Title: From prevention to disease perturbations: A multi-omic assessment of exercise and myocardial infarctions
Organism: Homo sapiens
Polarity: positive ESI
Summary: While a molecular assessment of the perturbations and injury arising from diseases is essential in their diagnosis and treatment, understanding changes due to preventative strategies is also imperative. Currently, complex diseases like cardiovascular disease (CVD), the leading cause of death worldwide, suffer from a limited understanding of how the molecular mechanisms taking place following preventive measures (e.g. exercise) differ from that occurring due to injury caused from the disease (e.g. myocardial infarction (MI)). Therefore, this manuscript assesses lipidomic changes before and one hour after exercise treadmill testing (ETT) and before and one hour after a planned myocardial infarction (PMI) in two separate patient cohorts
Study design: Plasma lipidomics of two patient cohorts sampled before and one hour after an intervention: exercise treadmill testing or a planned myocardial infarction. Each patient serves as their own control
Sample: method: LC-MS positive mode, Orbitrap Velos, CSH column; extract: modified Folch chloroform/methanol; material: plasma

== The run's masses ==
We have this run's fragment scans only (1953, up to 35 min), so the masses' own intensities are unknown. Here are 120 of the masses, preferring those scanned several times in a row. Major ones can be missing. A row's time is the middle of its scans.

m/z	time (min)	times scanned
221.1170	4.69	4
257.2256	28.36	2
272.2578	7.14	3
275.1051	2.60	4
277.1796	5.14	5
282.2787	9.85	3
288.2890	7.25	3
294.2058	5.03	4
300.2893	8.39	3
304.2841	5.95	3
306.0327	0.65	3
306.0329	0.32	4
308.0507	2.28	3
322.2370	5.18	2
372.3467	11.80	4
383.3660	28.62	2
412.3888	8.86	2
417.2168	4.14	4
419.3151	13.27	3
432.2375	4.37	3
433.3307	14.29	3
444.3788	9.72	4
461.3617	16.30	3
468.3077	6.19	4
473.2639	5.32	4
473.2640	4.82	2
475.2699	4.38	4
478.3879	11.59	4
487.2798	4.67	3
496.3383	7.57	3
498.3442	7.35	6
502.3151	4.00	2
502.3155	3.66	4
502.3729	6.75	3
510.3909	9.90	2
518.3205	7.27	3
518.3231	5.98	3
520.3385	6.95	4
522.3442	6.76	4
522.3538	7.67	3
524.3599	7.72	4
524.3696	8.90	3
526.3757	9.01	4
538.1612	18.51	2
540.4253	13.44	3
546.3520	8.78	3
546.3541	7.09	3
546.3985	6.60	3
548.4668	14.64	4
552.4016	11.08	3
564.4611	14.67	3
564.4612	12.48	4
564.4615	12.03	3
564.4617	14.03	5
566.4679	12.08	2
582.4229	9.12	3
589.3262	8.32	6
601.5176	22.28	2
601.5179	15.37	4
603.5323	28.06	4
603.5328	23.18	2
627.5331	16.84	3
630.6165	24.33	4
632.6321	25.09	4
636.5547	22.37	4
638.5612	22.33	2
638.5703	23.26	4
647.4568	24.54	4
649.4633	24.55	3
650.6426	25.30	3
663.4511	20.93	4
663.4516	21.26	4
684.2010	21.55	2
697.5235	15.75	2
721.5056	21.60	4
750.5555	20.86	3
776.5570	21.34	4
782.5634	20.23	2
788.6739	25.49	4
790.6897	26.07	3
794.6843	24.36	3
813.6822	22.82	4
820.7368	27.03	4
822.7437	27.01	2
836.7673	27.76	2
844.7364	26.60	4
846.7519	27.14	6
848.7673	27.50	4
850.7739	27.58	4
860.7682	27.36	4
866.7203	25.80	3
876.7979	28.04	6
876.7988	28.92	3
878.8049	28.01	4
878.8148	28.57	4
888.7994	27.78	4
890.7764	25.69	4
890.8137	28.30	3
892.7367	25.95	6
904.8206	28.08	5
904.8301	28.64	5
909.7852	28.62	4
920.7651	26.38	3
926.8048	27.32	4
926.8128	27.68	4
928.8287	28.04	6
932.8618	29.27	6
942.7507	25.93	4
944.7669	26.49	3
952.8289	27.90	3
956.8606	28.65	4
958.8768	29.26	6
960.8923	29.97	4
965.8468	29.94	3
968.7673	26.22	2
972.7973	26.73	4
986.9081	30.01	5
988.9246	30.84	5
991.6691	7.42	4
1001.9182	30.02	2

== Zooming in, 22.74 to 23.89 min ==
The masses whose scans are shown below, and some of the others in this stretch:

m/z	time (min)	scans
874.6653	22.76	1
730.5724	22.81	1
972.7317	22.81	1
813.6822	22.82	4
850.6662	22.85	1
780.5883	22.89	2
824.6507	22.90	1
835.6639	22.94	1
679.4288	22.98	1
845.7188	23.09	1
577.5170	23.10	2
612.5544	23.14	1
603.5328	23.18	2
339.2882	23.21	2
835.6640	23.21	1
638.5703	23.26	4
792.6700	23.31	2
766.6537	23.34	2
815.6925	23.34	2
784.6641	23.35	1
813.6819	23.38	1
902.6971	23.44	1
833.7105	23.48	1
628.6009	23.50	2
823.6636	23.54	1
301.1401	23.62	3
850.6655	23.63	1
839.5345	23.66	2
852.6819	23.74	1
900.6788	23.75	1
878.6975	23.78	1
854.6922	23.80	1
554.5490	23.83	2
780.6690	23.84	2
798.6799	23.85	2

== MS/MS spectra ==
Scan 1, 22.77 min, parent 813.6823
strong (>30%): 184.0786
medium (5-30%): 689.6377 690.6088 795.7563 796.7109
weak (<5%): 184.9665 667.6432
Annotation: The ion is C47H94N2O6P+. A better scan would help confirm this. Much of the strong signal is not assigned to this ion.

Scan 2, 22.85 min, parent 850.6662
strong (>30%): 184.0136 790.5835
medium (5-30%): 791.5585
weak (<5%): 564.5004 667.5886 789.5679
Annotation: Best ion formula, uncertain: C50H93NO7P+. A better scan would help confirm this. Estimated probability 0.81.
Peak formulas, by exact mass: 790.5835: C47H83O7P+•

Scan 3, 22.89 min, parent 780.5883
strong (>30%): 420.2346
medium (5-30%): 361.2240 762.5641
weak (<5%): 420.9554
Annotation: Best ion formula, uncertain: C45H83NO7P+.

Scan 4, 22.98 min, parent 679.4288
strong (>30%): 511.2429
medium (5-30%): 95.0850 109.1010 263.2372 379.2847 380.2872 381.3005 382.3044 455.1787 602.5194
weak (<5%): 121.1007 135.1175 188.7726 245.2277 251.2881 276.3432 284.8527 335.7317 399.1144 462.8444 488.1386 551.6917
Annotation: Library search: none. No confident formula. Low-mass fragments fit 109.1010 C8H13+, 95.0850 C7H11+.

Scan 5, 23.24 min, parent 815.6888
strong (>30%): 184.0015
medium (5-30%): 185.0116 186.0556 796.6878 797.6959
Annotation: Best ion formula, uncertain: C47H94N2O6P+. What was isolated is the M+2 isotope of that ion.

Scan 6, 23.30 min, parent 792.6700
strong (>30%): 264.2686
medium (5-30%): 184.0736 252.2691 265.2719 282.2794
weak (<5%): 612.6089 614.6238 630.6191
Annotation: Tentatively the lipid HexCer 42:2;O2 (C48H91NO8, [M+H-H2O]+). Estimated probability 0.70.
Peak formulas, by exact mass: 252.2691: C17H34N+; 264.2686: C18H34N+; 282.2794: C18H36NO+; 614.6238: C42H80NO+ (C6H10O6 lost)

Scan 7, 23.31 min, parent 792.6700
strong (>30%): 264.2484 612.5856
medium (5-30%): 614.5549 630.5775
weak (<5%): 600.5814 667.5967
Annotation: Tentatively the lipid HexCer 42:2;O2 (C48H91NO8, [M+H-H2O]+). A better scan would help confirm this. Estimated probability 0.65.
Peak formulas, by exact mass: 612.5856: C42H76O2+•

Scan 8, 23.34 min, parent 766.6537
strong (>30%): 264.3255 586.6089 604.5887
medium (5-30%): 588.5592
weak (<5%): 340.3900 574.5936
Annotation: The ion is C46H88NO7+. A better scan would help confirm this.

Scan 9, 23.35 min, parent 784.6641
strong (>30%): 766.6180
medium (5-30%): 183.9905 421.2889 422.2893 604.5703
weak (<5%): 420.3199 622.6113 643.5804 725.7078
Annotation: Best ion formula, uncertain: C46H90NO8+. A better scan would help confirm this. Much of the strong signal is not assigned to this ion.

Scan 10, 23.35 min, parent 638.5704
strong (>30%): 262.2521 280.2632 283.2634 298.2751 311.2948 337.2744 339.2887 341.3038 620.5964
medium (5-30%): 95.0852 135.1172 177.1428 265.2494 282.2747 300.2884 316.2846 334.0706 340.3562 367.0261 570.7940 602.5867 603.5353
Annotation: The ion is C39H76NO5+. Estimated probability 1.00.
Peak formulas, by exact mass: 95.0852: C7H11+; 135.1172: C10H15+; 262.2521: C18H32N+; 280.2632: C18H34NO+; 283.2634: C18H35O2+; 298.2751: C18H36NO2+; 300.2884: C18H38NO2+; 311.2948: C20H39O2+; 316.2846: C18H38NO3+; 337.2744: C21H37O3+; 339.2887: C21H39O3+; 340.3562: C22H46NO+; 341.3038: C21H41O3+; 603.5353: C39H71O4+ (H2O + NH3 lost)

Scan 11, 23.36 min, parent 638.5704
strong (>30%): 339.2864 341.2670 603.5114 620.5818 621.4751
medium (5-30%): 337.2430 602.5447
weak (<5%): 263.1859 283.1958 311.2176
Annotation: Best ion formula, uncertain: C39H76NO5+. Much of the strong signal is not assigned to this ion.

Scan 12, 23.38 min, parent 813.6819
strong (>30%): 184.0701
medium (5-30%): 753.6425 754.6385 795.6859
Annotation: Best ion formula, uncertain: C47H94N2O6P+.

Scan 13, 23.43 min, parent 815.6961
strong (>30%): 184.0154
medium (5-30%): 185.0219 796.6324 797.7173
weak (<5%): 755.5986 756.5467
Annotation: Tentatively the lipid SM 42:1;O2 (C47H95N2O6P, [M+H]+). A better scan would help confirm this. Estimated probability 0.55.
Peak formulas, by exact mass: 184.0154: C7H7NO3P+

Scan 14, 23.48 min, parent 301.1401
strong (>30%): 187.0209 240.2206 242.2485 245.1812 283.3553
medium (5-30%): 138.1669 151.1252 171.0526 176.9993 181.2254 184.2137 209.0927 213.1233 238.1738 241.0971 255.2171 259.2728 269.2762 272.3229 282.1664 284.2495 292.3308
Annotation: Best ion formula, uncertain: C16H22NaO4+. A better scan would help confirm this.

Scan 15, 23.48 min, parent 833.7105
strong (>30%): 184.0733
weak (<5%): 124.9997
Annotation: Likely formula C47H97N2O7P ([M+H]+, ion C47H98N2O7P+). A better scan would help confirm this. Estimated probability 0.80.
Peak formulas, by exact mass: 184.0733: C5H15NO4P+

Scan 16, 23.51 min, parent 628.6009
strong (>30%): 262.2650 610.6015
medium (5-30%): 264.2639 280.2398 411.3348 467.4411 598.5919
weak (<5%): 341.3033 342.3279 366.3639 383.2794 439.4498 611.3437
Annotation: The ion is C42H78NO2+. A better scan would help confirm this. Much of the strong signal is not assigned to this ion.

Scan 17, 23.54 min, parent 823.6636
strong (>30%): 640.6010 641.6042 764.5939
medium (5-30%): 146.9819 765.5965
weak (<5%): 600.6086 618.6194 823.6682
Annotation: Likely formula C46H93N2O6P ([M+Na]+, ion C46H93N2NaO6P+). Estimated probability 0.89. Class: Sphingolipids.
Peak formulas, by exact mass: 146.9819: C2H5NaO4P+; 764.5939: C43H84NNaO6P+ (C3H9N lost); 823.6682: C46H93N2NaO6P+ (precursor)

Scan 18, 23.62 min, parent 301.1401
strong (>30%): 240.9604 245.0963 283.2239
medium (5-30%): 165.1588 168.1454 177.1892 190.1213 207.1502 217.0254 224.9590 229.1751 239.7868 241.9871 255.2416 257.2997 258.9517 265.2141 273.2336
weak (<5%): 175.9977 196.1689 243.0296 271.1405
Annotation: Best ion formula, uncertain: C16H22NaO4+. A better scan would help confirm this.

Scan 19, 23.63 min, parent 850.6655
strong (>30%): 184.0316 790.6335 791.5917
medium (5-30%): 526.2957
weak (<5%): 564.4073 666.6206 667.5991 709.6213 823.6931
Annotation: Likely the lipid PC O-42:5 (C50H92NO7P, [M+H]+). A better scan would help confirm this. Estimated probability 0.88.
Peak formulas, by exact mass: 667.5991: C45H79O3+ (C5H14NO4P lost); 791.5917: C47H84O7P+ (C3H9N lost)

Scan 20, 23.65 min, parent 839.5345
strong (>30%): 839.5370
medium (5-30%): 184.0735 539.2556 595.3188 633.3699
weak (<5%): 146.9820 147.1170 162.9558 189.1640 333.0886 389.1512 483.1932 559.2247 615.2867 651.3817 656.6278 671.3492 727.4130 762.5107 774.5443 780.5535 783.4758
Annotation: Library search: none. No confident formula. Losses from the precursor: C4H8 to 783.4758. Low-mass fragments fit 147.1170 C11H15+.

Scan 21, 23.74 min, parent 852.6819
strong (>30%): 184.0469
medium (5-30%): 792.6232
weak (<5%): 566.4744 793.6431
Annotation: The ion is C50H95NO7P+. A better scan would help confirm this.

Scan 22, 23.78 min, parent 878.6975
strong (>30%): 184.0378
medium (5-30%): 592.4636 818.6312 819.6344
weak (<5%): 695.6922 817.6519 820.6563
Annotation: Likely formula C52H96NO7P ([M+H]+, ion C52H97NO7P+). A better scan would help confirm this. Estimated probability 0.75.
Peak formulas, by exact mass: 184.0378: C4H11NO5P+; 820.6563: C49H91NO6P+ (C3H6O lost)

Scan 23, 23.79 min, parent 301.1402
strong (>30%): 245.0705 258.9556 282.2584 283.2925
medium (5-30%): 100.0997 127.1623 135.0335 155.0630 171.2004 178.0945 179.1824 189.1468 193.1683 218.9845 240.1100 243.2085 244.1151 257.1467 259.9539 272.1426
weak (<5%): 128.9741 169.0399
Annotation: Best ion formula, uncertain: C16H22NaO4+. A better scan would help confirm this.

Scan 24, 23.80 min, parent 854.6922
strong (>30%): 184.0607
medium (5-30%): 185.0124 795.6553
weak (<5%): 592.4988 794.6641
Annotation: Best ion formula, uncertain: C50H95NO7P+. What was isolated is the M+2 isotope of that ion. Estimated probability 0.51.

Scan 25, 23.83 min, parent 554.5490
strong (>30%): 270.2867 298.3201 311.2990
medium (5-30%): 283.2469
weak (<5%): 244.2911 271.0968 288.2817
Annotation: Best ion formula, uncertain: C35H72NO3+.

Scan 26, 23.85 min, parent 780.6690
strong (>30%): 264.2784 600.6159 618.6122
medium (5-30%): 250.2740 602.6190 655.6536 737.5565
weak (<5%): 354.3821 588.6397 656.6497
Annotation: The ion is C47H90NO7+. A better scan would help confirm this.

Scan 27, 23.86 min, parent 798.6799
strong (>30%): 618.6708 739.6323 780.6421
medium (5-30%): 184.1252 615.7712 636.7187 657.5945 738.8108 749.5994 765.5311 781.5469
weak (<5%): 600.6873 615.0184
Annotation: The ion is C47H92NO8+. A better scan would help confirm this.

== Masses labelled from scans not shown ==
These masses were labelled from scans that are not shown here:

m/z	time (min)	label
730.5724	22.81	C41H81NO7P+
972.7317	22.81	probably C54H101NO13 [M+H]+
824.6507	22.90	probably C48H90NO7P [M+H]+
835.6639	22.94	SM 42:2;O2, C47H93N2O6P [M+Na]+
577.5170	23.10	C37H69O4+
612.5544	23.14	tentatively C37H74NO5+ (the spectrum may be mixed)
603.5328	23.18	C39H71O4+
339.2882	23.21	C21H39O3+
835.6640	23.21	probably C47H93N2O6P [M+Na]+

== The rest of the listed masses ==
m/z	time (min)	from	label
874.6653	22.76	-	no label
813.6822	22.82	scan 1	probably C47H94N2O6P+ (the spectrum may be mixed)
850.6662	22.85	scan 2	tentatively C50H93NO7P+
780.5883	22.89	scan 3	tentatively C45H83NO7P+
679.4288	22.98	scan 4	no label
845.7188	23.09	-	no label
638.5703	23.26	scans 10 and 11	C39H76NO5+
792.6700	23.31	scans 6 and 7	tentatively HexCer 42:2;O2, C48H91NO8 [M+H-H2O]+
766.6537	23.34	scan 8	probably C46H88NO7+
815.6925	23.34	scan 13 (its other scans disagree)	tentatively SM 42:1;O2, C47H95N2O6P [M+H]+
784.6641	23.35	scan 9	tentatively C46H90NO8+ (the spectrum may be mixed)
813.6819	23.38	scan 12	tentatively C47H94N2O6P+
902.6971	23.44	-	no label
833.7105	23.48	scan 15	probably C47H97N2O7P [M+H]+
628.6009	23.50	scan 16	probably C42H78NO2+ (the spectrum may be mixed)
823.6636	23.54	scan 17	probably C46H93N2O6P [M+Na]+
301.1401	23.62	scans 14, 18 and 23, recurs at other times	tentatively C16H22NaO4+ (perhaps background, or a peak's tail)
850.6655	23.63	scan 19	likely PC O-42:5, C50H92NO7P [M+H]+
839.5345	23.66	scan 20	no label
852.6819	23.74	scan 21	probably C50H95NO7P+
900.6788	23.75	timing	probably [M+Na]+ of the molecule that gives 878.6975 (C52H96NO7P)
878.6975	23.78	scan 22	probably C52H96NO7P [M+H]+
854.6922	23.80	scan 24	perhaps an isotope peak of C50H95NO7P+
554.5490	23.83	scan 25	tentatively C35H72NO3+
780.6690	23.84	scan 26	probably C47H90NO7+
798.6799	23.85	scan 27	probably C47H92NO8+

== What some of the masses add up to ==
- At 23.78 min, 2 masses probably come from one molecule, C52H96NO7P: 878.6975 [M+H]+ and 900.6788 [M+Na]+.